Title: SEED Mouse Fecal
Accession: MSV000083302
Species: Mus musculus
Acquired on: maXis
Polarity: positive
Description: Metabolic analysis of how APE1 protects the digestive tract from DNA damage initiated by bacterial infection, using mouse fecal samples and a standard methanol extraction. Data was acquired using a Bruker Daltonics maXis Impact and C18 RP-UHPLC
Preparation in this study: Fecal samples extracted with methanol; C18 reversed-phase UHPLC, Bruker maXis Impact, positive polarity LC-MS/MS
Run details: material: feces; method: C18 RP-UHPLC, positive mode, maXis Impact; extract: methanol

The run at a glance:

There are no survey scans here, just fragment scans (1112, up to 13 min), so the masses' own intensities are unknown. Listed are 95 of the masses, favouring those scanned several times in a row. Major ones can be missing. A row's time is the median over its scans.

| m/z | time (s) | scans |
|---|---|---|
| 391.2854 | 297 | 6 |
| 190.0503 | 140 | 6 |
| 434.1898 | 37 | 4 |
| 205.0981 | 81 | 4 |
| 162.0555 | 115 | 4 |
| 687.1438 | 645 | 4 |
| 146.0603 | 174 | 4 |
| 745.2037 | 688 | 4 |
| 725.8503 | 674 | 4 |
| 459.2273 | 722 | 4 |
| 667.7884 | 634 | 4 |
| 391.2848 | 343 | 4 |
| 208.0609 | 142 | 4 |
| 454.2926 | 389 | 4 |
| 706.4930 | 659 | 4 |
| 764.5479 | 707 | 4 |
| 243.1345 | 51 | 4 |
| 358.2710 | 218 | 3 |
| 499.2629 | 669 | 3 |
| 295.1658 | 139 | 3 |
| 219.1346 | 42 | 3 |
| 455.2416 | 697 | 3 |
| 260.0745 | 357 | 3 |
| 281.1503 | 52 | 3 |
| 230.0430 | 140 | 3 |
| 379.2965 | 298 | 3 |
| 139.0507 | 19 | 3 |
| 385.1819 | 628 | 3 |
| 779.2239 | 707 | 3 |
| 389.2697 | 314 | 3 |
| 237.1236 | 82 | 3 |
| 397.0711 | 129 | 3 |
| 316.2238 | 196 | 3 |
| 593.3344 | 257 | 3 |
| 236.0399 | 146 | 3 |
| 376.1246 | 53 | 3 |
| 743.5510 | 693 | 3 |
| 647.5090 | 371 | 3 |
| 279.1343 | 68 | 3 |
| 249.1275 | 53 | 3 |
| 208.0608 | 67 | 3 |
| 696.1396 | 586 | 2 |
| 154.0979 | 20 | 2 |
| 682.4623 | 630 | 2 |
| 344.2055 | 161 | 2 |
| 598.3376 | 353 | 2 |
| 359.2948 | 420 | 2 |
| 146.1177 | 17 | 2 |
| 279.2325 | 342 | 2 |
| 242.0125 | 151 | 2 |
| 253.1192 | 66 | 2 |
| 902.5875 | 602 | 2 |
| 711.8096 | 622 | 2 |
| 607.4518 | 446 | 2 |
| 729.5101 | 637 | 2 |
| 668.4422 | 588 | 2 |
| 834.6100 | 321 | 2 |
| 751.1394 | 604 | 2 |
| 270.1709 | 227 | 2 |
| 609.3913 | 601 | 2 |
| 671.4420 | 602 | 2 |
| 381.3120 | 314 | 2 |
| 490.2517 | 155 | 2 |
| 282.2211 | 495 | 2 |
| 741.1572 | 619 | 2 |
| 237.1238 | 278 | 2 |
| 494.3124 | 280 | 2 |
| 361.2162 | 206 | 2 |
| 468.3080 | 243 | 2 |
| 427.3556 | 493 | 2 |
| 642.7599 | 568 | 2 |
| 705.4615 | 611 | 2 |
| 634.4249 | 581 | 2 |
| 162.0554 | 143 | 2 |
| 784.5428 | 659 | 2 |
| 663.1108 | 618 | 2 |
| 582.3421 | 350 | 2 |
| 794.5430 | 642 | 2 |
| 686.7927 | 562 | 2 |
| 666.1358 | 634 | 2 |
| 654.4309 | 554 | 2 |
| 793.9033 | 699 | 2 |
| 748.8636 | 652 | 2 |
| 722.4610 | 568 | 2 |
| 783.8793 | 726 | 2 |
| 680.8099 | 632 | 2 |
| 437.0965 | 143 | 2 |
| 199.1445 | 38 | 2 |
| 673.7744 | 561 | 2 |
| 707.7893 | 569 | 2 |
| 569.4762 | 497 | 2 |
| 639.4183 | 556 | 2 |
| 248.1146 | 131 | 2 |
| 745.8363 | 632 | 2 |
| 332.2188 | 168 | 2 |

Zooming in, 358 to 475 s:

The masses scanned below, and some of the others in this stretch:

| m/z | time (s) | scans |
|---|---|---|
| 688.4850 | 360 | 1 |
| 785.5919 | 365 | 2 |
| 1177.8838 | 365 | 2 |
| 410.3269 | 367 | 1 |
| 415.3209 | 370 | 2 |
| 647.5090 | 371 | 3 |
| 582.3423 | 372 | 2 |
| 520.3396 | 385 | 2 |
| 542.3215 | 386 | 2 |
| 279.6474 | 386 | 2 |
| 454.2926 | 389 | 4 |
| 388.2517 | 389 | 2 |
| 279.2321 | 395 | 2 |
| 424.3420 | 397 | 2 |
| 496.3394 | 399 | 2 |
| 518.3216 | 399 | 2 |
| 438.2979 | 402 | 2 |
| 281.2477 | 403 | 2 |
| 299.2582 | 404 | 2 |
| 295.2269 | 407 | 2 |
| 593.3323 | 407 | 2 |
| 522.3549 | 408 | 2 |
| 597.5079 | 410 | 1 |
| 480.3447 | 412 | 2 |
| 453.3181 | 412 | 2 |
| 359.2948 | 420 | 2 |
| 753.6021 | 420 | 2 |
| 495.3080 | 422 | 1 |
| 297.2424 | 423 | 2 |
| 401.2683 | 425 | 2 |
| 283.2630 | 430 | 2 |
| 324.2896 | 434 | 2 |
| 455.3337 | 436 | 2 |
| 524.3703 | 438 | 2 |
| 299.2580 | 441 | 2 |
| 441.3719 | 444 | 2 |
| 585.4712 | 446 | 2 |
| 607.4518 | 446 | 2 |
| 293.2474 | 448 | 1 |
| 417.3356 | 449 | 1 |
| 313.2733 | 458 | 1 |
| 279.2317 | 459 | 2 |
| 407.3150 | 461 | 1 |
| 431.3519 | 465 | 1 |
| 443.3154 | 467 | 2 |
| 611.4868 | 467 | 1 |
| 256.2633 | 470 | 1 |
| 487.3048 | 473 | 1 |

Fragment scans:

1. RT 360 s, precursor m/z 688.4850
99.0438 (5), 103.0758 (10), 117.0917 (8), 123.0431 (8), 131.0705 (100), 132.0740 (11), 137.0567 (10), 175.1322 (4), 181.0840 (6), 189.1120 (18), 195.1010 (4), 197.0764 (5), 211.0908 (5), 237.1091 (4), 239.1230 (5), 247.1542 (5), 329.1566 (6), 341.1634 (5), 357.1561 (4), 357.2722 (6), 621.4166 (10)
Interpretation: Ion C33H70NO13+, likely [M+NH4]+ of C33H66O13; structure open. This scan alone may not settle the call. (p = 0.91).
Candidates for C33H66O13 [M+NH4]+, with the chance of each:
- CC(O)COC(C)COC(C)COC(C)COC(C)COC(C)COC(C)COC(C)COC(C)COC(C)COC(C)C(=O)O (in silico), p=0.11
- CC(O)COC(C)COC(C)COC(C)COC(C)COC(C)COC(C)COC(C)COC(C)COC(C)COCCC(=O)O, p=0.06
- not listed, p=0.83
Fragment ions:
- 99.0438 C5H7O2+
- 103.0758 C5H11O2+
- 117.0917 C6H13O2+
- 131.0705 C6H11O3+
- 175.1322 C9H19O3+
- 189.1120 C9H17O4+
- 195.1010 C11H15O3+
- 247.1542 C12H23O5+
- 357.1561 C17H25O8+

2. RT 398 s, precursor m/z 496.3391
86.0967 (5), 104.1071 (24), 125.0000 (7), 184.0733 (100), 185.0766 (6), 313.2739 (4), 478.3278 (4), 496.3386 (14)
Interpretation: [M+H]+ of LPC 16:0, C24H50NO7P (rule-based lipid annotation).
Fragment ions:
- 86.0967 C5H12N+
- 104.1071 C5H14NO+
- 125.0000 C2H6O4P+
- 184.0733 C5H15NO4P+
- 313.2739 C19H37O3+
- 478.3278 C24H49NO6P+
- 496.3386 precursor

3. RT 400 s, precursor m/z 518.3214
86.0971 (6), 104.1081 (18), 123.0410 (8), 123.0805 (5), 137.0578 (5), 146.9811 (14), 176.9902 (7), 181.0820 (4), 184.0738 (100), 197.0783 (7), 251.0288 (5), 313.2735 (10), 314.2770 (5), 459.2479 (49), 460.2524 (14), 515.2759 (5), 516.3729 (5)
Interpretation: Appears at about the same time as scan 2, and together they fit one molecule, C24H50NO7P, as [M+H]+ there and [M+Na]+ here. The ion is then C24H50NNaO7P+.
Fragment ions:
- 86.0971 C5H12N+
- 104.1081 C5H14NO+
- 123.0410 C5H8NaO2+
- 123.0805 C8H11O+
- 137.0578 C6H10NaO2+
- 146.9811 C2H5NaO4P+
- 197.0783 C8H14NaO4+
- 251.0288 C6H13NaO7P+
- 313.2735 C19H37O3+
- 459.2479 C21H41NaO7P+

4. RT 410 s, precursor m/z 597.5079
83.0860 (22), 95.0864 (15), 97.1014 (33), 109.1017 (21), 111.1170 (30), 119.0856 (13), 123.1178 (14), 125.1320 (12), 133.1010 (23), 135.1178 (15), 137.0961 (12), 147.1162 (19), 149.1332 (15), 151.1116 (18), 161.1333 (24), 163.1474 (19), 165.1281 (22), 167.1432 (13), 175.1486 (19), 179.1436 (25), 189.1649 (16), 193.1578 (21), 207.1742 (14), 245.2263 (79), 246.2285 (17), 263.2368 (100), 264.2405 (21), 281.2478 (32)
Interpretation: The ion is C36H69O6+. (p = 0.92). Likely class: Fatty Acyls.
Fragment ions:
- 83.0860 C6H11+
- 95.0864 C7H11+
- 97.1014 C7H13+
- 109.1017 C8H13+
- 111.1170 C8H15+
- 119.0856 C9H11+
- 123.1178 C9H15+
- 125.1320 C9H17+
- 133.1010 C10H13+
- 135.1178 C10H15+
- 137.0961 C9H13O+
- 147.1162 C11H15+
- 149.1332 C11H17+
- 151.1116 C10H15O+
- 161.1333 C12H17+
- 163.1474 C12H19+
- 165.1281 C11H17O+
- 167.1432 C11H19O+
- 175.1486 C13H19+
- 179.1436 C12H19O+
- 189.1649 C14H21+
- 207.1742 C14H23O+
- 245.2263 C18H29+
- 263.2368 C18H31O+
- 281.2478 C18H33O2+

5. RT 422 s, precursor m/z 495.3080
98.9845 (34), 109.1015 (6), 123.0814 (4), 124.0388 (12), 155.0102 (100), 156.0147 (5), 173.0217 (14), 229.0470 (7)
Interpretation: Tentatively the lipid LPG O-18:2 (C24H47O8P, [M+H]+). (p = 0.57).
Fragment ions:
- 98.9845 H4O4P+
- 109.1015 C8H13+
- 123.0814 C8H11O+
- 155.0102 C3H8O5P+
- 173.0217 C3H10O6P+
- 229.0470 C6H14O7P+

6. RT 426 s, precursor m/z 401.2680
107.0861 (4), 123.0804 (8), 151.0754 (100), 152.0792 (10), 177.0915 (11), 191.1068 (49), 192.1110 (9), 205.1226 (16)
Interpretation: [M+H]+ of C25H36O4; best candidate, uncertain: 11'-carboxy-gamma-tocotrienol, CC(=CCCC1(C)CCc2cc(O)c(C)c(C)c2O1)CCC=C(C)CCC(=O)O. (p = 0.56). Likely class: Prenol lipids.
Candidates for C25H36O4 [M+H]+, with the chance of each:
- 11'-carboxy-gamma-tocotrienol, CC(=CCCC1(C)CCc2cc(O)c(C)c(C)c2O1)CCC=C(C)CCC(=O)O, p=0.56
- not listed, p=0.44
Fragment ions:
- 107.0861 C8H11+
- 123.0804 C8H11O+
- 151.0754 C9H11O2+
- 177.0915 C11H13O2+
- 191.1068 C12H15O2+
- 205.1226 C13H17O2+

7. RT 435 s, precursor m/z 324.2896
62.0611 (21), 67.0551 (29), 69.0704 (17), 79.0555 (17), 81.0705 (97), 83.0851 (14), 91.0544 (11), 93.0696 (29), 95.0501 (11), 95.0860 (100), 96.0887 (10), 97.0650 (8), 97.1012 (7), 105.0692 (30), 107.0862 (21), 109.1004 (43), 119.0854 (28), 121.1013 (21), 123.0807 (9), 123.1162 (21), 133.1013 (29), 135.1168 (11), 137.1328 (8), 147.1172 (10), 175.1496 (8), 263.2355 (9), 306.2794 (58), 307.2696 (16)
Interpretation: Ion C20H38NO2+, likely [M+H]+ of C20H37NO2; structure open. (p = 0.98).
Fragment ions:
- 62.0611 C2H8NO+
- 67.0551 C5H7+
- 69.0704 C5H9+
- 79.0555 C6H7+
- 81.0705 C6H9+
- 83.0851 C6H11+
- 91.0544 C7H7+
- 93.0696 C7H9+
- 95.0501 C6H7O+
- 95.0860 C7H11+
- 97.0650 C6H9O+
- 97.1012 C7H13+
- 105.0692 C8H9+
- 107.0862 C8H11+
- 109.1004 C8H13+
- 119.0854 C9H11+
- 121.1013 C9H13+
- 123.0807 C8H11O+
- 123.1162 C9H15+
- 133.1013 C10H13+
- 135.1168 C10H15+
- 137.1328 C10H17+
- 147.1172 C11H15+
- 175.1496 C13H19+
- 306.2794 C20H36NO+

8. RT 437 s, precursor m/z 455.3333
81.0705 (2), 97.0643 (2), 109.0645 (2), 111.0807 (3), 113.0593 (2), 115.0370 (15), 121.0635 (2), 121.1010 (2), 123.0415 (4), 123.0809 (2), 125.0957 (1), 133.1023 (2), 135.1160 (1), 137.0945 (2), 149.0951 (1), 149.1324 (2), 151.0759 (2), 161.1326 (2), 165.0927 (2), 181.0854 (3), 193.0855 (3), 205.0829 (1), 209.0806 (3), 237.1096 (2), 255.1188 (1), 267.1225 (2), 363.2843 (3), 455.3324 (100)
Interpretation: Best ion formula, uncertain: C24H48NaO6+. This scan alone may not settle the call. (p = 0.78).
Fragment ions:
- 81.0705 C6H9+
- 97.0643 C6H9O+
- 109.0645 C7H9O+
- 111.0807 C7H11O+
- 113.0593 C6H9O2+
- 115.0370 C3H8NaO3+
- 121.0635 C6H10NaO+
- 121.1010 C9H13+
- 123.0415 C5H8NaO2+
- 123.0809 C8H11O+
- 125.0957 C8H13O+
- 133.1023 C10H13+
- 137.0945 C7H14NaO+
- 149.0951 C8H14NaO+
- 149.1324 C11H17+
- 151.0759 C9H11O2+
- 161.1326 C12H17+
- 181.0854 C10H13O3+
- 455.3324 precursor

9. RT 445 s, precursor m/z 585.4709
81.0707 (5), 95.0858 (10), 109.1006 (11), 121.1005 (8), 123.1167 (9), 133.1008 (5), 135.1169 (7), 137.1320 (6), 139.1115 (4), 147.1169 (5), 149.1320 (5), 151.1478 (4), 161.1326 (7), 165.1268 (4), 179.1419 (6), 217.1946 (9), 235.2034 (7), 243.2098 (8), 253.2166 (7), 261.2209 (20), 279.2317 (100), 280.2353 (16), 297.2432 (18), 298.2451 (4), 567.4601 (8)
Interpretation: Best ion formula, uncertain: C34H65O7+.
Fragment ions:
- 81.0707 C6H9+
- 95.0858 C7H11+
- 109.1006 C8H13+
- 121.1005 C9H13+
- 123.1167 C9H15+
- 133.1008 C10H13+
- 135.1169 C10H15+
- 137.1320 C10H17+
- 139.1115 C9H15O+
- 147.1169 C11H15+
- 149.1320 C11H17+
- 151.1478 C11H19+
- 161.1326 C12H17+
- 165.1268 C11H17O+
- 217.1946 C16H25+
- 243.2098 C18H27+
- 253.2166 C16H29O2+
- 261.2209 C18H29O+
- 279.2317 C18H31O2+
- 297.2432 C18H33O3+
- 567.4601 C34H63O6+

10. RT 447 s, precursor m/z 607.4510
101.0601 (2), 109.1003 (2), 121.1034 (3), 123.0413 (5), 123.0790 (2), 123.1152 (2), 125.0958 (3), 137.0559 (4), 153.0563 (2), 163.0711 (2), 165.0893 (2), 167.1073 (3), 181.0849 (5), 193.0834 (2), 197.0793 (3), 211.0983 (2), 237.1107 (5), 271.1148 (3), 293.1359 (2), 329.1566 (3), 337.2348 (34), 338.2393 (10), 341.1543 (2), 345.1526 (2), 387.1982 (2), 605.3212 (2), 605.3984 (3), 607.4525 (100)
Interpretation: Best ion formula, uncertain: C34H64NaO7+. This scan alone may not settle the call. (p = 0.71).
Fragment ions:
- 101.0601 C5H9O2+
- 123.0413 C5H8NaO2+
- 123.0790 C6H12NaO+
- 125.0958 C8H13O+
- 165.0893 C8H14NaO2+
- 167.1073 C10H15O2+
- 181.0849 C8H14NaO3+
- 193.0834 C9H14NaO3+
- 197.0793 C8H14NaO4+
- 211.0983 C11H15O4+
- 237.1107 C11H18NaO4+
- 271.1148 C11H20NaO6+
- 293.1359 C14H22NaO5+
- 337.2348 C18H34NaO4+
- 607.4525 precursor

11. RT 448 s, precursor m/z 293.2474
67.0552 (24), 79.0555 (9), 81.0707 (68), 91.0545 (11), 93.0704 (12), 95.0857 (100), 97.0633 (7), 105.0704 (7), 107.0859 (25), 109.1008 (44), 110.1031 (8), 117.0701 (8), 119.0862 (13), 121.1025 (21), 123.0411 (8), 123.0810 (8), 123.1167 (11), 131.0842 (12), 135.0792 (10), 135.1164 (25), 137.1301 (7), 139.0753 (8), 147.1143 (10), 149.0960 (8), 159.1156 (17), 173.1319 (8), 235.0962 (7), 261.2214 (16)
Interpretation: Tentatively the lipid FA 18:3 methyl ester (C19H32O2, [M+H]+). (p = 0.81).
Fragment ions:
- 67.0552 C5H7+
- 79.0555 C6H7+
- 81.0707 C6H9+
- 91.0545 C7H7+
- 93.0704 C7H9+
- 95.0857 C7H11+
- 105.0704 C8H9+
- 107.0859 C8H11+
- 109.1008 C8H13+
- 117.0701 C9H9+
- 119.0862 C9H11+
- 121.1025 C9H13+
- 123.0810 C8H11O+
- 123.1167 C9H15+
- 135.1164 C10H15+
- 139.0753 C8H11O2+
- 149.0960 C10H13O+
- 261.2214 C18H29O+

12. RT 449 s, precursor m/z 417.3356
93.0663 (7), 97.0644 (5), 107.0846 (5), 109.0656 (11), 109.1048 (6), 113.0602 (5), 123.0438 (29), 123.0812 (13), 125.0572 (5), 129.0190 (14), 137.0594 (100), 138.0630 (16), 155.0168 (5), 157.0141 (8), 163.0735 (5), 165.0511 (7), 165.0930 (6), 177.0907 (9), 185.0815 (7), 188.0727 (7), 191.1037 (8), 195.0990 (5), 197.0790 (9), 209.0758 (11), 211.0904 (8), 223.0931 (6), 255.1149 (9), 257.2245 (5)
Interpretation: The ion is C27H45O3+. This scan alone may not settle the call. (p = 0.97).
Candidates for C27H44O3 [M+H]+, with the chance of each:
- Secalciferol, C=C1CCC(O)CC1=CC=C1CCCC2(C)C1CCC2C(C)CCC(O)C(C)(C)O, p=0.10
- not listed, p=0.90
Fragment ions:
- 97.0644 C6H9O+
- 109.0656 C7H9O+
- 113.0602 C6H9O2+
- 123.0438 C7H7O2+
- 123.0812 C8H11O+
- 137.0594 C8H9O2+
- 177.0907 C11H13O2+

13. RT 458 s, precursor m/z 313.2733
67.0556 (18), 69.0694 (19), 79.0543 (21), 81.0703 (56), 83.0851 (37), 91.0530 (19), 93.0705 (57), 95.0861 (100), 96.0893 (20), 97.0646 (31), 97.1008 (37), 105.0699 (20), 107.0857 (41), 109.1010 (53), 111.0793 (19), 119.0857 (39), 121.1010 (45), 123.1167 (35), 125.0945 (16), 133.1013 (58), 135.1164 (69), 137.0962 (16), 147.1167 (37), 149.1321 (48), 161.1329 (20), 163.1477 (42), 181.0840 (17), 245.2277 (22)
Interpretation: Best ion formula, uncertain: C19H37O3+. (p = 0.85).
Fragment ions:
- 69.0694 C5H9+
- 79.0543 C6H7+
- 81.0703 C6H9+
- 83.0851 C6H11+
- 93.0705 C7H9+
- 95.0861 C7H11+
- 97.0646 C6H9O+
- 97.1008 C7H13+
- 105.0699 C8H9+
- 107.0857 C8H11+
- 109.1010 C8H13+
- 119.0857 C9H11+
- 121.1010 C9H13+
- 123.1167 C9H15+
- 133.1013 C10H13+
- 135.1164 C10H15+
- 137.0962 C9H13O+
- 147.1167 C11H15+
- 149.1321 C11H17+
- 161.1329 C12H17+
- 163.1477 C12H19+
- 245.2277 C18H29+

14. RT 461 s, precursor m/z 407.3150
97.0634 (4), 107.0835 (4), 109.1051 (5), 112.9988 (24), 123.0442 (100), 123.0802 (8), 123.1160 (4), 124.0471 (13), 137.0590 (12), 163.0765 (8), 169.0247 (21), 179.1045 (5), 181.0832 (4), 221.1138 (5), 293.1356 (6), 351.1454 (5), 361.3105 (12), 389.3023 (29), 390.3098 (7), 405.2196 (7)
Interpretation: Ion C25H43O4+, likely [M+H]+ of C25H42O4; structure open. This scan alone may not settle the call. (p = 0.70).
Fragment ions:
- 123.0442 C7H7O2+
- 123.0802 C8H11O+
- 137.0590 C8H9O2+
- 163.0765 C10H11O2+
- 361.3105 C24H41O2+

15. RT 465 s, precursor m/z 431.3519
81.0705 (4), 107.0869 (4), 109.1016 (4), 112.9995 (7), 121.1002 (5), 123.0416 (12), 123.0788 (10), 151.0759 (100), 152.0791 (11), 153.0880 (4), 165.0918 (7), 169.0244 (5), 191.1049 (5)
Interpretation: Best ion formula, uncertain: C28H47O3+. This scan alone may not settle the call. (p = 0.71).
Fragment ions:
- 81.0705 C6H9+
- 107.0869 C8H11+
- 109.1016 C8H13+
- 151.0759 C9H11O2+
- 165.0918 C10H13O2+

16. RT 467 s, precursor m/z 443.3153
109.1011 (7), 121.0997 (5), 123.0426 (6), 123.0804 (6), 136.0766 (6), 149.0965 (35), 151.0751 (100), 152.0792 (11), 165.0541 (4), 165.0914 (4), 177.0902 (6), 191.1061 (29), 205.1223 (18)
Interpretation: [M+H]+ of C28H42O4; a weak lead is CC(=CCCC1(C)CCc2c(C)c(O)cc(C)c2O1)CCC=C(C)CCCC(C)C(=O)O or something close to it. (p = 0.51). Likely class: Prenol lipids.
Candidates for C28H42O4 [M+H]+, with the chance of each:
- CC(=CCCC1(C)CCc2c(C)c(O)cc(C)c2O1)CCC=C(C)CCCC(C)C(=O)O, p=0.08
- COc1cc(C)c2c(c1)CCC(C)(CCC=C(C)CCC=C(C)CCCC(C)C(=O)O)O2, p=0.08
- CC(=CCCC1(C)CCc2cc(O)c(C)c(C)c2O1)CCC=C(C)CCCC(C)C(=O)O (in silico), p=0.07
- COC(=O)C(C)CCCC(C)=CCCC(C)=CCCC1(C)CCc2cc(O)cc(C)c2O1, p=0.04
- not listed, p=0.73
Fragment ions:
- 109.1011 C8H13+
- 123.0804 C8H11O+
- 149.0965 C10H13O+
- 151.0751 C9H11O2+
- 165.0541 C9H9O3+
- 165.0914 C10H13O2+
- 191.1061 C12H15O2+
- 205.1223 C13H17O2+

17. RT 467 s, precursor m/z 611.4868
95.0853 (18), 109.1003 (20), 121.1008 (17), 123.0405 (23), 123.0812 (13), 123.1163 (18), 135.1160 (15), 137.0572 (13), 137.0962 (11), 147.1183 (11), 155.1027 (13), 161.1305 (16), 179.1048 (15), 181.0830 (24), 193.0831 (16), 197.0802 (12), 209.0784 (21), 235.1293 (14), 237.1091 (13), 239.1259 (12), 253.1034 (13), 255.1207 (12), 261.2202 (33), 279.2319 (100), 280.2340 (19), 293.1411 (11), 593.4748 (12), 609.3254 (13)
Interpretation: Neutral losses: H2O to 593.4748. Low-mass fragments fit 123.0812 C8H11O+, 121.1008 C9H13+, 95.0853 C7H11+.

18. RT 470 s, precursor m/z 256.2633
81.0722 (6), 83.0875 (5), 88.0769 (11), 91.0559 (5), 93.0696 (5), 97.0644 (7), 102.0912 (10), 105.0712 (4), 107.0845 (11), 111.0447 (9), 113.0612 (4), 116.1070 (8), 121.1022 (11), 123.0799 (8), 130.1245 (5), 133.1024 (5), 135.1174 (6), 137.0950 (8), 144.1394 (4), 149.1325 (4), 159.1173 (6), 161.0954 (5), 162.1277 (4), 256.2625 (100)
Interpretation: Ion C16H34NO+, likely [M+H]+ of C16H33NO; structure open.

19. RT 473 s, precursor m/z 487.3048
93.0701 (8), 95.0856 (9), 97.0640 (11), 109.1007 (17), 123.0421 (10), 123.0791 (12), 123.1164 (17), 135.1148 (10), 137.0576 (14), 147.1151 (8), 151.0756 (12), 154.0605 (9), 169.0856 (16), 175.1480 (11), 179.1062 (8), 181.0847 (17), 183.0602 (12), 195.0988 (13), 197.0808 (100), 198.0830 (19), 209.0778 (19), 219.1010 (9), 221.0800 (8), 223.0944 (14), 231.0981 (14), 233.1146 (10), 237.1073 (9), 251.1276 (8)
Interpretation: Best ion formula, uncertain: C29H43O6+. This scan alone may not settle the call. (p = 0.81).
Fragment ions:
- 93.0701 C7H9+
- 95.0856 C7H11+
- 97.0640 C6H9O+
- 109.1007 C8H13+
- 123.1164 C9H15+
- 151.0756 C9H11O2+
- 169.0856 C9H13O3+
- 175.1480 C13H19+
- 179.1062 C11H15O2+
- 197.0808 C10H13O4+
- 219.1010 C13H15O3+
- 221.0800 C12H13O4+
- 251.1276 C14H19O4+

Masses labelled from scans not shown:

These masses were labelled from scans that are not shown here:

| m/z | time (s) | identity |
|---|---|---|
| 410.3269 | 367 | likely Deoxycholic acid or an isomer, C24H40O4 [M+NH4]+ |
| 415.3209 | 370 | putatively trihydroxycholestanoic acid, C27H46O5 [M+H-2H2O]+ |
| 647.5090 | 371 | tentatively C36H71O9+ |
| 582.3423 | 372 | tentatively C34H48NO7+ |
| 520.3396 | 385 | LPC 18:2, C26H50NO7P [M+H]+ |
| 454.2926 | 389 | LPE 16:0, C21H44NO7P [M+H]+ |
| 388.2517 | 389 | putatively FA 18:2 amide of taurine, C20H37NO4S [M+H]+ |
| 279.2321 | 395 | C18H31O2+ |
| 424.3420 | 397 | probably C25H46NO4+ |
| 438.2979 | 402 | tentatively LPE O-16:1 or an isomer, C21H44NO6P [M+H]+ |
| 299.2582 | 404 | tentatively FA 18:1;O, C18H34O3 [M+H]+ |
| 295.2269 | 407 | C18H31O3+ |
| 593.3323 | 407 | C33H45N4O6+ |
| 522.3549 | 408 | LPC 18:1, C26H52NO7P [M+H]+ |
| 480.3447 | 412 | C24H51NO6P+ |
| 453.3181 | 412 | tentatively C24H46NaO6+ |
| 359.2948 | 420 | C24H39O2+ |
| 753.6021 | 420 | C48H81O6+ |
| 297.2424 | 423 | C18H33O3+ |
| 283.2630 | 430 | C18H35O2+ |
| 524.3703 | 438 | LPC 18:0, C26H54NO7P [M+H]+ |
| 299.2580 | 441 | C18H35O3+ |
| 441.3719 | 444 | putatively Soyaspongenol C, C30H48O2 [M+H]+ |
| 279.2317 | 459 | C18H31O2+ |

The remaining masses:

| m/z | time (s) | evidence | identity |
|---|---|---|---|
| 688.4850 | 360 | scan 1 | probably C33H66O13 [M+NH4]+ |
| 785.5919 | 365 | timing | probably [2M+H]+ of the molecule that gives 410.3269 (likely Deoxycholic acid or an isomer) |
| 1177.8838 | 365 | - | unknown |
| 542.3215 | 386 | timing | probably [M+Na]+ of the molecule that gives 520.3396 (LPC 18:2) |
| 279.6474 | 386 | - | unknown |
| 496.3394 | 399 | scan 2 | LPC 16:0, C24H50NO7P [M+H]+ |
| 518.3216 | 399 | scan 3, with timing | probably [M+Na]+ of the molecule that gives 496.3394 (LPC 16:0) |
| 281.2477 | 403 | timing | probably [M+H-H2O]+ of the molecule that gives 299.2582 (tentatively FA 18:1;O) |
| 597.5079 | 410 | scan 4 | C36H69O6+ |
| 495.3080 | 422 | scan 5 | tentatively LPG O-18:2, C24H47O8P [M+H]+ |
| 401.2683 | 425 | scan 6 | tentatively 11'-carboxy-gamma-tocotrienol, C25H36O4 [M+H]+ |
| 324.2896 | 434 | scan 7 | probably C20H37NO2 [M+H]+ |
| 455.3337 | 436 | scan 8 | tentatively C24H48NaO6+ |
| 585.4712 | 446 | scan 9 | tentatively C34H65O7+ |
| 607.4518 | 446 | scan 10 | tentatively C34H64NaO7+ |
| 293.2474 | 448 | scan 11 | tentatively FA 18:3 methyl ester, C19H32O2 [M+H]+ |
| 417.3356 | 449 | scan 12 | probably C27H45O3+ |
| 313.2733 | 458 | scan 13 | tentatively C19H37O3+ |
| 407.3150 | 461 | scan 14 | probably C25H42O4 [M+H]+ |
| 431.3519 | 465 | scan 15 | tentatively C28H47O3+ |
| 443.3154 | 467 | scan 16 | tentatively CC(=CCCC1(C)CCc2c(C)c(O)cc(C)c2O1)CCC=C(C)CCCC(C)C(=O)O or an isomer, C28H42O4 [M+H]+ |
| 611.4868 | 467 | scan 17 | unknown |
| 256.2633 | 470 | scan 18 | probably C16H33NO [M+H]+ |
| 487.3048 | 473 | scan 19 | tentatively C29H43O6+ |

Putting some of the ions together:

- At 367 s, 2 masses probably come from one molecule, likely Deoxycholic acid or an isomer (C24H40O4): 410.3269 [M+NH4]+ and 785.5919 [2M+H]+.
- At 385 s, 2 masses probably come from one molecule, LPC 18:2 (C26H50NO7P): 520.3396 [M+H]+ and 542.3215 [M+Na]+.
- At 399 s, 2 masses probably come from one molecule, LPC 16:0 (C24H50NO7P): 496.3394 [M+H]+ and 518.3216 [M+Na]+.
- At 404 s, 2 masses probably come from one molecule, tentatively FA 18:1;O (C18H34O3): 299.2582 [M+H]+ and 281.2477 [M+H-H2O]+.